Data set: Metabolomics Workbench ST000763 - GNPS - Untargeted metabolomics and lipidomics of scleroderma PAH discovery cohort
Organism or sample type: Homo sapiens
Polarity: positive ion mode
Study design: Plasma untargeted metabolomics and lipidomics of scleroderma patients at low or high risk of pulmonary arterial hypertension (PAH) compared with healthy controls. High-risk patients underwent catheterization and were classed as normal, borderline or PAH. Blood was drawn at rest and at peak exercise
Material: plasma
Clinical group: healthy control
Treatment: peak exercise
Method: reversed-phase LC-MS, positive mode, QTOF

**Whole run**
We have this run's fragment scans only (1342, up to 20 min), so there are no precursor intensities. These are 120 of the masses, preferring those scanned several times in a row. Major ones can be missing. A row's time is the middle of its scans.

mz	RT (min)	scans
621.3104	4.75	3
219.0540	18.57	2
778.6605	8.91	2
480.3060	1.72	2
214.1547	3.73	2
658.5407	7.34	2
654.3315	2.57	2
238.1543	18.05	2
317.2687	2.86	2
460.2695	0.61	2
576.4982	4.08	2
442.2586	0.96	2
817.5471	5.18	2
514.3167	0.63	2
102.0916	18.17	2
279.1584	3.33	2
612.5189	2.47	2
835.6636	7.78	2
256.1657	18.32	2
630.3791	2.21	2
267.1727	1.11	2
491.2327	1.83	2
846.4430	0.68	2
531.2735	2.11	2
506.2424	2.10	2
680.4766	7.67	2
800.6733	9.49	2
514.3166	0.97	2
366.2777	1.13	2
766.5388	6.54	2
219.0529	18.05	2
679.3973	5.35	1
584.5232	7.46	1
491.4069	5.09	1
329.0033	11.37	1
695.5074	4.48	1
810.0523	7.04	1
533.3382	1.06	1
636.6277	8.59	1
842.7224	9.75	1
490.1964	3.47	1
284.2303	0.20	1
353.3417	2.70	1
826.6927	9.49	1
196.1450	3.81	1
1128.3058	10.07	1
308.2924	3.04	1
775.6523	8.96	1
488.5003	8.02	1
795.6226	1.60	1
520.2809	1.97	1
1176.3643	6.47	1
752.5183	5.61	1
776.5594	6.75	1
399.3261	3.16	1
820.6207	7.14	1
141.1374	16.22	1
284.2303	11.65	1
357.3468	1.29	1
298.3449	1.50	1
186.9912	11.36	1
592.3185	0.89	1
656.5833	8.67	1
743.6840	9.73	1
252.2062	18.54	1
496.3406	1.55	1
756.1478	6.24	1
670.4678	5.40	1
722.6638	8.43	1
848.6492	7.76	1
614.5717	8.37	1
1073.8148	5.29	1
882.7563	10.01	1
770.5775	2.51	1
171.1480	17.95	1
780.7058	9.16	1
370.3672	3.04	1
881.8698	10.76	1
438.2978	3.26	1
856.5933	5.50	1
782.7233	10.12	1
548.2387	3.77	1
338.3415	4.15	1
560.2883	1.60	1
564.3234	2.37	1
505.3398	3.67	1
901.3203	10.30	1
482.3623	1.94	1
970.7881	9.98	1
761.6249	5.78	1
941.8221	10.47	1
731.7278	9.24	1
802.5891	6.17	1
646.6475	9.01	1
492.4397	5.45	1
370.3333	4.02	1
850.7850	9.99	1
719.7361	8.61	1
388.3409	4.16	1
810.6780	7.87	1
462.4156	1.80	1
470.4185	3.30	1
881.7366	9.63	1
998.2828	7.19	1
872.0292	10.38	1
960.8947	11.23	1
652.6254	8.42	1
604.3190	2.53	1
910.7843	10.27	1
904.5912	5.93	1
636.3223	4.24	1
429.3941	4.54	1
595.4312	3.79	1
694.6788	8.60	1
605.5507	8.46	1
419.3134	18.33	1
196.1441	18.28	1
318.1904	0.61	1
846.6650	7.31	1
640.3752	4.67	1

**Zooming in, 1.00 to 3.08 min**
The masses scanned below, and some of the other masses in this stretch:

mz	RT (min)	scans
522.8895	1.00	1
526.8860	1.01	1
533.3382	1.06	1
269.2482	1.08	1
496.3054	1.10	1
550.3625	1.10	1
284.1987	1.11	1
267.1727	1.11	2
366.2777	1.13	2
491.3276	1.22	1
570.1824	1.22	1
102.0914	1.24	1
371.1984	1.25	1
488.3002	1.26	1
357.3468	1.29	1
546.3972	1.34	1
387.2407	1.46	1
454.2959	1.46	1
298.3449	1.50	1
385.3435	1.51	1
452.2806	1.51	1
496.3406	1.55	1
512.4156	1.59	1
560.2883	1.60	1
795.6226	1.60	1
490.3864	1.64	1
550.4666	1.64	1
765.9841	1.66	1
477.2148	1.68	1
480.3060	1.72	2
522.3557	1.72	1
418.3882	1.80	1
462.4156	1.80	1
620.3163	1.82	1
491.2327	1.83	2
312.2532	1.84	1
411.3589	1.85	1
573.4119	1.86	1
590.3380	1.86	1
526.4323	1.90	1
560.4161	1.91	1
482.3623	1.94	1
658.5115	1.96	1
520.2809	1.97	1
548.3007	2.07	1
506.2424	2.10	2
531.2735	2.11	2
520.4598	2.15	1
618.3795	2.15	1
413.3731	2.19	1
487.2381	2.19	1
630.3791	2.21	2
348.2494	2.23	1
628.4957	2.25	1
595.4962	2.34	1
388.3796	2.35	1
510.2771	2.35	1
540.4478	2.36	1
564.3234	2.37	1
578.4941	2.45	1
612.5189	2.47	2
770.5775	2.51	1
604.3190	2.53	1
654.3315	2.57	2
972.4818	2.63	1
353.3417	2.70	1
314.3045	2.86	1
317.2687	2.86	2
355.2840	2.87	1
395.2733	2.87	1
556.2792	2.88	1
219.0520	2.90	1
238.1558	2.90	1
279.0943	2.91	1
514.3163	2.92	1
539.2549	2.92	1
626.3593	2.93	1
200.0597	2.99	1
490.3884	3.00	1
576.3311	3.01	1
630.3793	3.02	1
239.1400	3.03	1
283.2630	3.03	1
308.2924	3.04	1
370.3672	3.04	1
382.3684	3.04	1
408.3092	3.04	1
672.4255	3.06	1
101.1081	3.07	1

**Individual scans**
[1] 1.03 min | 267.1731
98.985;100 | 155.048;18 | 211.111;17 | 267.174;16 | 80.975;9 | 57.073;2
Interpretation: Best structure, with high confidence: Tributyl phosphate, CCCCOP(=O)(OCCCC)OCCCC (C12H27O4P, [M+H]+). Class: Organic phosphoric acids and derivatives.
Annotated peaks: 267.174 C12H28O4P+ precursor | 211.111 C8H20O4P+ from *OP(=O)(OCCCC)OCCCC | 155.048 C4H12O4P+ loss of C8H16 | 98.985 H4O4P+ loss of C12H24
Candidates for C12H27O4P [M+H]+, with the chance of each: Tributyl phosphate, CCCCOP(=O)(OCCCC)OCCCC 92% | other 8%

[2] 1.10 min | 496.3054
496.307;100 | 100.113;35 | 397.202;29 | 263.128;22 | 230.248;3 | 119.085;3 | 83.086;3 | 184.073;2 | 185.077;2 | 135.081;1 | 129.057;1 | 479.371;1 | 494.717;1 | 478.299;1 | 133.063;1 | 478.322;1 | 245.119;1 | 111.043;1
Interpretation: Best ion formula, uncertain: C30H42NO5+. Another ion of the same compound would help confirm this.
Annotated peaks: 496.307 C30H42NO5+ precursor | 397.202 C24H29O5+ loss of C6H13N | 263.128 C15H19O4+ | 230.248 C14H32NO+ | 119.085 C9H11+ | 100.113 C6H14N+ | 83.086 C6H11+

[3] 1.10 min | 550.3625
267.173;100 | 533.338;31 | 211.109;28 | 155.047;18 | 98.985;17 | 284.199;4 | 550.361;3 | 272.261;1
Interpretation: Elutes with scan 1, and the two masses fit one molecule, C12H27O4P, as [M+H]+ there and [2M+NH4]+ here. That would make the ion C24H58NO8P2+.
Annotated peaks: 550.361 C24H58NO8P2+ precursor | 533.338 C24H55O8P2+ loss of NH3 | 267.173 C12H28O4P+ | 211.109 C8H20O4P+ | 155.047 C4H12O4P+ | 98.985 H4O4P+

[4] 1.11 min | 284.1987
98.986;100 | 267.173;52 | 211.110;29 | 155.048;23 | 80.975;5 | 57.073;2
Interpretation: Comes out with scan 1, and the two masses fit one molecule, C12H27O4P, as [M+H]+ there and [M+NH4]+ here. The ion is then C12H31NO4P+.
Annotated peaks: 267.173 C12H28O4P+ loss of NH3 | 211.110 C8H20O4P+ loss of C4H11N | 155.048 C4H12O4P+ loss of C8H19N

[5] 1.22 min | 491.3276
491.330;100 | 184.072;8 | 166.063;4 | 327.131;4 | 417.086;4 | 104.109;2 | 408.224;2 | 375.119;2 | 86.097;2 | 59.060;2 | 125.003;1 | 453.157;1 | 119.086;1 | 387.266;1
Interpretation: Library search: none. No formula scored well. By mass alone: 119.086 C9H11+, 86.097 C5H12N+, 59.060 C2H7N2+.

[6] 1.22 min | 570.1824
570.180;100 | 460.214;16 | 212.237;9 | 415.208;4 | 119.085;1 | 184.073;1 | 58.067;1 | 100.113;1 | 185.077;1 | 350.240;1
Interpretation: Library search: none. No formula scored well. By mass alone: 119.085 C9H11+, 100.113 C6H14N+.

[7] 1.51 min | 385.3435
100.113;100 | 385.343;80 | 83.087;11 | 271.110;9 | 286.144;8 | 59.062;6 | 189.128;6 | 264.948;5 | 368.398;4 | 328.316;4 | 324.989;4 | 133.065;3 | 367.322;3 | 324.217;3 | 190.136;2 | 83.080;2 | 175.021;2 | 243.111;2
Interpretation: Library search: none. Ranked ion formulas (unconfirmed): C22H45N2O3+ 0.20. By mass alone: 100.113 C6H14N+.

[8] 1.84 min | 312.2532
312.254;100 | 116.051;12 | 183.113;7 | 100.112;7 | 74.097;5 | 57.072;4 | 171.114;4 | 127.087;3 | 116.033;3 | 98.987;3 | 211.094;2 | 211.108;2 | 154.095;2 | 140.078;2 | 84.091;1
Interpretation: Best ion formula, uncertain: C18H34NO3+.

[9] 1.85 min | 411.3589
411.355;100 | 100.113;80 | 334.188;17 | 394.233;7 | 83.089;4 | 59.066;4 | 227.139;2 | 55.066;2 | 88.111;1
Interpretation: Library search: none. Ranked ion formulas (unconfirmed): C24H47N2O3+ 0.34. By mass alone: 100.113 C6H14N+.

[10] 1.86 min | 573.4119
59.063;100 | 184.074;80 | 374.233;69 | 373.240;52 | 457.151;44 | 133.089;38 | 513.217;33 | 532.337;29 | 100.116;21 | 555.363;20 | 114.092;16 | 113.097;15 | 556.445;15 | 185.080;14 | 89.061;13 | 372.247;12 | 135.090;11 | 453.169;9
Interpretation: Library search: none. No formula scored well. By mass alone: 114.092 C6H12NO+, 89.061 C4H9O2+.

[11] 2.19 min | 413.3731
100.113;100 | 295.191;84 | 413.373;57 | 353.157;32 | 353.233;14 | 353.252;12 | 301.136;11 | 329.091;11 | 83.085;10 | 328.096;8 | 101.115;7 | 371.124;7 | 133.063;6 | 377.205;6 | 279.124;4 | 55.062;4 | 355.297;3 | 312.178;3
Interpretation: Best ion formula, uncertain: C24H49N2O3+.

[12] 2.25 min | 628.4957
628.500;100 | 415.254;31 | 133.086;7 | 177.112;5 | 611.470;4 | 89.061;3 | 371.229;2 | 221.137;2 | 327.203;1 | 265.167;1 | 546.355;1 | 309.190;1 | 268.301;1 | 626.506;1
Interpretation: Likely formula C32H66O10 ([M+NH4]+, ion C32H70NO10+).
Annotated peaks: 628.500 C32H70NO10+ precursor | 611.470 C32H67O10+ loss of NH3 | 415.254 C18H39O10+ | 371.229 C16H35O9+ | 177.112 C8H17O4+ | 133.086 C6H13O3+
Candidates for C32H66O10 [M+NH4]+, with the chance of each: CCCCCCCCCCCCCCOCCOCCOCCOCCOCCOCCOCCOCCOCCO 44% | CCCCCCCCCCCCC(C)OCCOCCOCCOCCOCCOCCOCCOCCOCCO (in silico) 3% | other 53%

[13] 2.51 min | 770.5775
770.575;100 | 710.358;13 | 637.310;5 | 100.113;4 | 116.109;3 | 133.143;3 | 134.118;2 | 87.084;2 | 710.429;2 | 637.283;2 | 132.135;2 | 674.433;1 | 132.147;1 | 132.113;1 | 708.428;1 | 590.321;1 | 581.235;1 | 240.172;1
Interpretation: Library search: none. No formula scored well. By mass alone: 134.118 C6H16NO2+, 132.113 C5H14N3O+, 100.113 C6H14N+.

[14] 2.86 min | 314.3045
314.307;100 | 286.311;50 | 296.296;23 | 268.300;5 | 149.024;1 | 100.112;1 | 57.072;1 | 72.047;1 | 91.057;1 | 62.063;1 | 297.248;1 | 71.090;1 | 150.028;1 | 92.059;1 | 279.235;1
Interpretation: Likely formula C19H39NO2 ([M+H]+, ion C19H40NO2+).
Annotated peaks: 314.307 C19H40NO2+ precursor | 296.296 C19H38NO+ loss of H2O | 286.311 C18H40NO+ loss of CO | 268.300 C18H38N+ loss of CH2O2

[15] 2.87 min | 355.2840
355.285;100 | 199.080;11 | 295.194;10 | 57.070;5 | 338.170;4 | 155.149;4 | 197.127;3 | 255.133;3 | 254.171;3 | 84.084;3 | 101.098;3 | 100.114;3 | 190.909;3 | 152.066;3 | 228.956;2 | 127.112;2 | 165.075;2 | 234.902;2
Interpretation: Best ion formula, uncertain: C21H39O4+.

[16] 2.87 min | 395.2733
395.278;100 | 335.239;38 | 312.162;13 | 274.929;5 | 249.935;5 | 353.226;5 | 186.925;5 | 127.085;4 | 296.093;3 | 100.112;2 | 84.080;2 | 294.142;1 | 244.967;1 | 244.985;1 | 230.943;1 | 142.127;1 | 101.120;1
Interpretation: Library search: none. No formula scored well. Mass differences fit C3H6 to 353.226. By mass alone: 100.112 C6H14N+.

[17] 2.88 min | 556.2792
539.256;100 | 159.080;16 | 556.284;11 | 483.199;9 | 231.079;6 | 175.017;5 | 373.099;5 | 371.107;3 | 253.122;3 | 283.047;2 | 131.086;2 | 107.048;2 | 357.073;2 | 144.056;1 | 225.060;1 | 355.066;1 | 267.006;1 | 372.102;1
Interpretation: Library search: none. Ranked ion formulas (unconfirmed): C33H38N3O5+ 0.36. Mass differences fit NH3 to 539.256.

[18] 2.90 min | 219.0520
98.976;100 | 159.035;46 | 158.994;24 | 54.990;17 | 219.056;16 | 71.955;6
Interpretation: Reads as metal adduct ion.

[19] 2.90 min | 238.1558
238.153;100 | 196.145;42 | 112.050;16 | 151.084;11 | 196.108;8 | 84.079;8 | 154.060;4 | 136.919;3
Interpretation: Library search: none. Ranked ion formulas (unconfirmed): C12H20N3O2+ 0.10. Mass differences fit C2H2O to 196.145, C3H6 to 196.108. By mass alone: 112.050 C4H6N3O+.

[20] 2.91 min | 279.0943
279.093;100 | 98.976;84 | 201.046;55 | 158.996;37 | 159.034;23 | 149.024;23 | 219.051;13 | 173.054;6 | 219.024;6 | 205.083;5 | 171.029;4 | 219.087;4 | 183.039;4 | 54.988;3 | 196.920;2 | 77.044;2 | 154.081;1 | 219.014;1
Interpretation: The ion is C18H16OP+. Much of the strong signal is not assigned to this ion.

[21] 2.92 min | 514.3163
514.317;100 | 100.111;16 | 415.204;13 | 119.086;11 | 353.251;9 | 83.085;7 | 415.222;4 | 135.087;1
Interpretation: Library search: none. No formula scored well. By mass alone: 119.086 C9H11+, 100.111 C6H14N+, 83.085 C6H11+.

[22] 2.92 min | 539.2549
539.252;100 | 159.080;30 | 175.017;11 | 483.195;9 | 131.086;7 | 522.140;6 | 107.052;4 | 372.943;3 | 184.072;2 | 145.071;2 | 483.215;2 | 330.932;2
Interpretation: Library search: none. No formula scored well. Mass differences fit C4H8 to 483.195. By mass alone: 131.086 C10H11+.

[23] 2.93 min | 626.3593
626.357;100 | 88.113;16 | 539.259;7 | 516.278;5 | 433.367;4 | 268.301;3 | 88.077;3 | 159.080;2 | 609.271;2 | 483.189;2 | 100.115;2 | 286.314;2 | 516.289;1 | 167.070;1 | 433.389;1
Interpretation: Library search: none. Ranked ion formulas (unconfirmed): C36H53NO6P+ 0.08. By mass alone: 88.113 C5H14N+.

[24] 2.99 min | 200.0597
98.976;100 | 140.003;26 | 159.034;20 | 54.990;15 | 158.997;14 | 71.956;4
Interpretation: Probably not a sample metabolite as such: calcium adduct ion, CaC7H14NO3+.

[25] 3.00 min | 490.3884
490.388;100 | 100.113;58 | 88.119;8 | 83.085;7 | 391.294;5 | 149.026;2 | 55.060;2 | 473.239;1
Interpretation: Best ion formula, uncertain: C30H52NO4+. This scan alone may not settle the call.

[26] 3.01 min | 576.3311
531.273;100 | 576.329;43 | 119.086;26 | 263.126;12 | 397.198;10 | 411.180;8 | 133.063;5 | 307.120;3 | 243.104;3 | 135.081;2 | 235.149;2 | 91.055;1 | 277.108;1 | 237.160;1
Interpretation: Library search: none. No formula scored well. Mass differences fit C2H7N to 531.273. By mass alone: 119.086 C9H11+.

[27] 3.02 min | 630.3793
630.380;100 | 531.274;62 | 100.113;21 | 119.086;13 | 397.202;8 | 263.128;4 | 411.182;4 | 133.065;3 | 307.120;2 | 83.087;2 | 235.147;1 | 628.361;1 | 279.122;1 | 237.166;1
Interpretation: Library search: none. Ranked ion formulas (unconfirmed): C39H52NO6+ 0.26. By mass alone: 119.086 C9H11+, 100.113 C6H14N+.

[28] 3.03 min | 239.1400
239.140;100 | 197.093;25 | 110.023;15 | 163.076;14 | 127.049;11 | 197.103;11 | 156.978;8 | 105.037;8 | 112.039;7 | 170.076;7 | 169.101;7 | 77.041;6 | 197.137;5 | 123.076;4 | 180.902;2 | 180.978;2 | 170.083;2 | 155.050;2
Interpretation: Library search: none. Ranked ion formulas (unconfirmed): C12H19N2O3+ 0.14. Mass differences fit C3H6 to 197.093. By mass alone: 169.101 C13H13+, 112.039 C5H6NO2+.

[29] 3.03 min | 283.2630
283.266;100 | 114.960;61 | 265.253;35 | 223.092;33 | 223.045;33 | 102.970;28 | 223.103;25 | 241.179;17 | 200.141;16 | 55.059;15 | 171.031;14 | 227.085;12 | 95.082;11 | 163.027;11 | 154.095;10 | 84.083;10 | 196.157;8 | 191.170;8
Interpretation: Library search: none. No formula scored well. Mass differences fit H2O to 265.253.

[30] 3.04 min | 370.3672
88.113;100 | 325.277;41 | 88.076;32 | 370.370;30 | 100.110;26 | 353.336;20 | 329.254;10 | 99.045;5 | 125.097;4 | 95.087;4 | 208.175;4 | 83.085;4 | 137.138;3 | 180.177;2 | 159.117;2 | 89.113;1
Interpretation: The ion is C23H48NO2+.
Annotated peaks: 370.370 C23H48NO2+ precursor | 125.097 C8H13O+ | 99.045 C5H7O2+ | 88.113 C5H14N+ | 88.076 C4H10NO+

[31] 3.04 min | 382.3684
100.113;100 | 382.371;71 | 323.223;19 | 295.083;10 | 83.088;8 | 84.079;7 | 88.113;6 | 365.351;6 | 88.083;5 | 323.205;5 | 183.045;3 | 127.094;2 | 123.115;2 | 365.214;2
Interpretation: Best ion formula, uncertain: C24H48NO2+. This scan alone may not settle the call.
Annotated peaks: 382.371 C24H48NO2+ precursor | 100.113 C6H14N+ | 88.113 C5H14N+

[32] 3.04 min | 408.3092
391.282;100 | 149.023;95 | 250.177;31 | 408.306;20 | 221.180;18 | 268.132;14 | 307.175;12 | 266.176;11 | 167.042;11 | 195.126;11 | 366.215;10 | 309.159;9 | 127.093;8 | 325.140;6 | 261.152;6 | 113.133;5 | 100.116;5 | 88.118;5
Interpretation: Likely formula C24H38O4 ([M+NH4]+, ion C24H42NO4+). Class: Benzene and substituted derivatives.
Annotated peaks: 408.306 C24H42NO4+ precursor | 391.282 C24H39O4+ loss of NH3 | 266.176 C15H24NO3+ loss of C9H18O | 195.126 C11H17NO2+• | 149.023 C8H5O3+ | 113.133 C8H17+

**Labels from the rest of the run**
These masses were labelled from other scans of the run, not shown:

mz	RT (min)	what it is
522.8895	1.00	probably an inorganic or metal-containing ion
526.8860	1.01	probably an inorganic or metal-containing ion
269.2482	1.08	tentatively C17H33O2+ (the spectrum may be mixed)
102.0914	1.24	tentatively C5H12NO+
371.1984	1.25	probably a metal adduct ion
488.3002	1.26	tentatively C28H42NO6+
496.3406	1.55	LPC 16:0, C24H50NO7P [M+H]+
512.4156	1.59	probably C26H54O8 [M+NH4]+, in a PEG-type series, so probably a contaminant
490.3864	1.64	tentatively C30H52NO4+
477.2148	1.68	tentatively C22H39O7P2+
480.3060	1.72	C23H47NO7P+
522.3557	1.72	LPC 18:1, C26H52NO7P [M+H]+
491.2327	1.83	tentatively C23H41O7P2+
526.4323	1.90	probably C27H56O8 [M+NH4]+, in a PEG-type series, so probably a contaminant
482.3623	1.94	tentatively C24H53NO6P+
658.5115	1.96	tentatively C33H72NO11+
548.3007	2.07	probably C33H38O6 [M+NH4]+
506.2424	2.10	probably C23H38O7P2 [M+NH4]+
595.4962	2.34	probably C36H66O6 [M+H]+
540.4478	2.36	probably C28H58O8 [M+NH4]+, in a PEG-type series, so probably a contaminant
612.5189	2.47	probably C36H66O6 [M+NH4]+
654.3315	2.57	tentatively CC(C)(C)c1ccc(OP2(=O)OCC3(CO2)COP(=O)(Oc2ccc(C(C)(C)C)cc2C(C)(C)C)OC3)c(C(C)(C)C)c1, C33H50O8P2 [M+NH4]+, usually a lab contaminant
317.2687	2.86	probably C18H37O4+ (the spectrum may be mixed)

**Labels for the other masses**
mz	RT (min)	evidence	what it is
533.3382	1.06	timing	probably [2M+H]+ of the molecule that gives 267.1727 (Tributyl phosphate), usually a lab contaminant
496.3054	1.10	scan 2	tentatively C30H42NO5+
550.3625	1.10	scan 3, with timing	probably [2M+NH4]+ of the molecule that gives 267.1727 (Tributyl phosphate), usually a lab contaminant
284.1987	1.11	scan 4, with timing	probably [M+NH4]+ of the molecule that gives 267.1727 (Tributyl phosphate), usually a lab contaminant
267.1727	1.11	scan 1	Tributyl phosphate, C12H27O4P [M+H]+, usually a lab contaminant
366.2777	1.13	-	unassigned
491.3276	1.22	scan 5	unassigned
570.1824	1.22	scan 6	unassigned
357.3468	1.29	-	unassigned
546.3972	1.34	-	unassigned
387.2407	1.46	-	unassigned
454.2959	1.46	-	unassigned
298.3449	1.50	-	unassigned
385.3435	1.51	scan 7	unassigned
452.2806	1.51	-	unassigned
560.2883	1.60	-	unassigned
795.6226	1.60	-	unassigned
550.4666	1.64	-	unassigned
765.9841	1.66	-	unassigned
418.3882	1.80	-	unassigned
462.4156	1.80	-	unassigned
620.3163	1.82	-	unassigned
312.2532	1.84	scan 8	tentatively C18H34NO3+
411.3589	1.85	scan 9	unassigned
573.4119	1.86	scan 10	unassigned
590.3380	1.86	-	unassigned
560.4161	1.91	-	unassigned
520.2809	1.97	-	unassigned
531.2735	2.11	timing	probably [M+H]+ of the molecule that gives 548.3007 (C33H38O6)
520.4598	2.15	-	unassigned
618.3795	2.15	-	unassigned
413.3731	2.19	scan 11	tentatively C24H49N2O3+
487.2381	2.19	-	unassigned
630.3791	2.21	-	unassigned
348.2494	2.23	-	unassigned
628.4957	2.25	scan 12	probably C32H66O10 [M+NH4]+
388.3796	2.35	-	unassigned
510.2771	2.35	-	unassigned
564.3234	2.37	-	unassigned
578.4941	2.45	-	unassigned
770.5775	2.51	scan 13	unassigned
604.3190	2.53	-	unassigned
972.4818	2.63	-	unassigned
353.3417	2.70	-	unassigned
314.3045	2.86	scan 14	probably C19H39NO2 [M+H]+
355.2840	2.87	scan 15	tentatively C21H39O4+
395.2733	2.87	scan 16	unassigned
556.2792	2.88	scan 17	unassigned
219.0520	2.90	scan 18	probably a metal adduct ion
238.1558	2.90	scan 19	unassigned
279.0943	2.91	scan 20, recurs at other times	probably C18H16OP+ (the spectrum may be mixed) (perhaps background, or a peak's tail)
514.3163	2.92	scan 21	unassigned
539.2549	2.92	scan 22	unassigned
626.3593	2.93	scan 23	unassigned
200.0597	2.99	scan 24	probably a calcium adduct ion
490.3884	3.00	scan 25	tentatively C30H52NO4+
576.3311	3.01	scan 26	unassigned
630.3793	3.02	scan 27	unassigned
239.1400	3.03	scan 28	unassigned
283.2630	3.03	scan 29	unassigned
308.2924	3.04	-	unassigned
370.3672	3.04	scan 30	C23H48NO2+
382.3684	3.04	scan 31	tentatively C24H48NO2+
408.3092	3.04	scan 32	probably C24H38O4 [M+NH4]+
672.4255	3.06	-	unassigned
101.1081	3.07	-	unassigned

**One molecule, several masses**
- At 1.11 min, 4 masses probably come from one molecule, Tributyl phosphate (C12H27O4P), usually a lab contaminant: 267.1727 [M+H]+, 284.1987 [M+NH4]+, 533.3382 [2M+H]+ and 550.3625 [2M+NH4]+.
- At 2.07 min, 2 masses probably come from one molecule, C33H38O6: 548.3007 [M+NH4]+ and 531.2735 [M+H]+.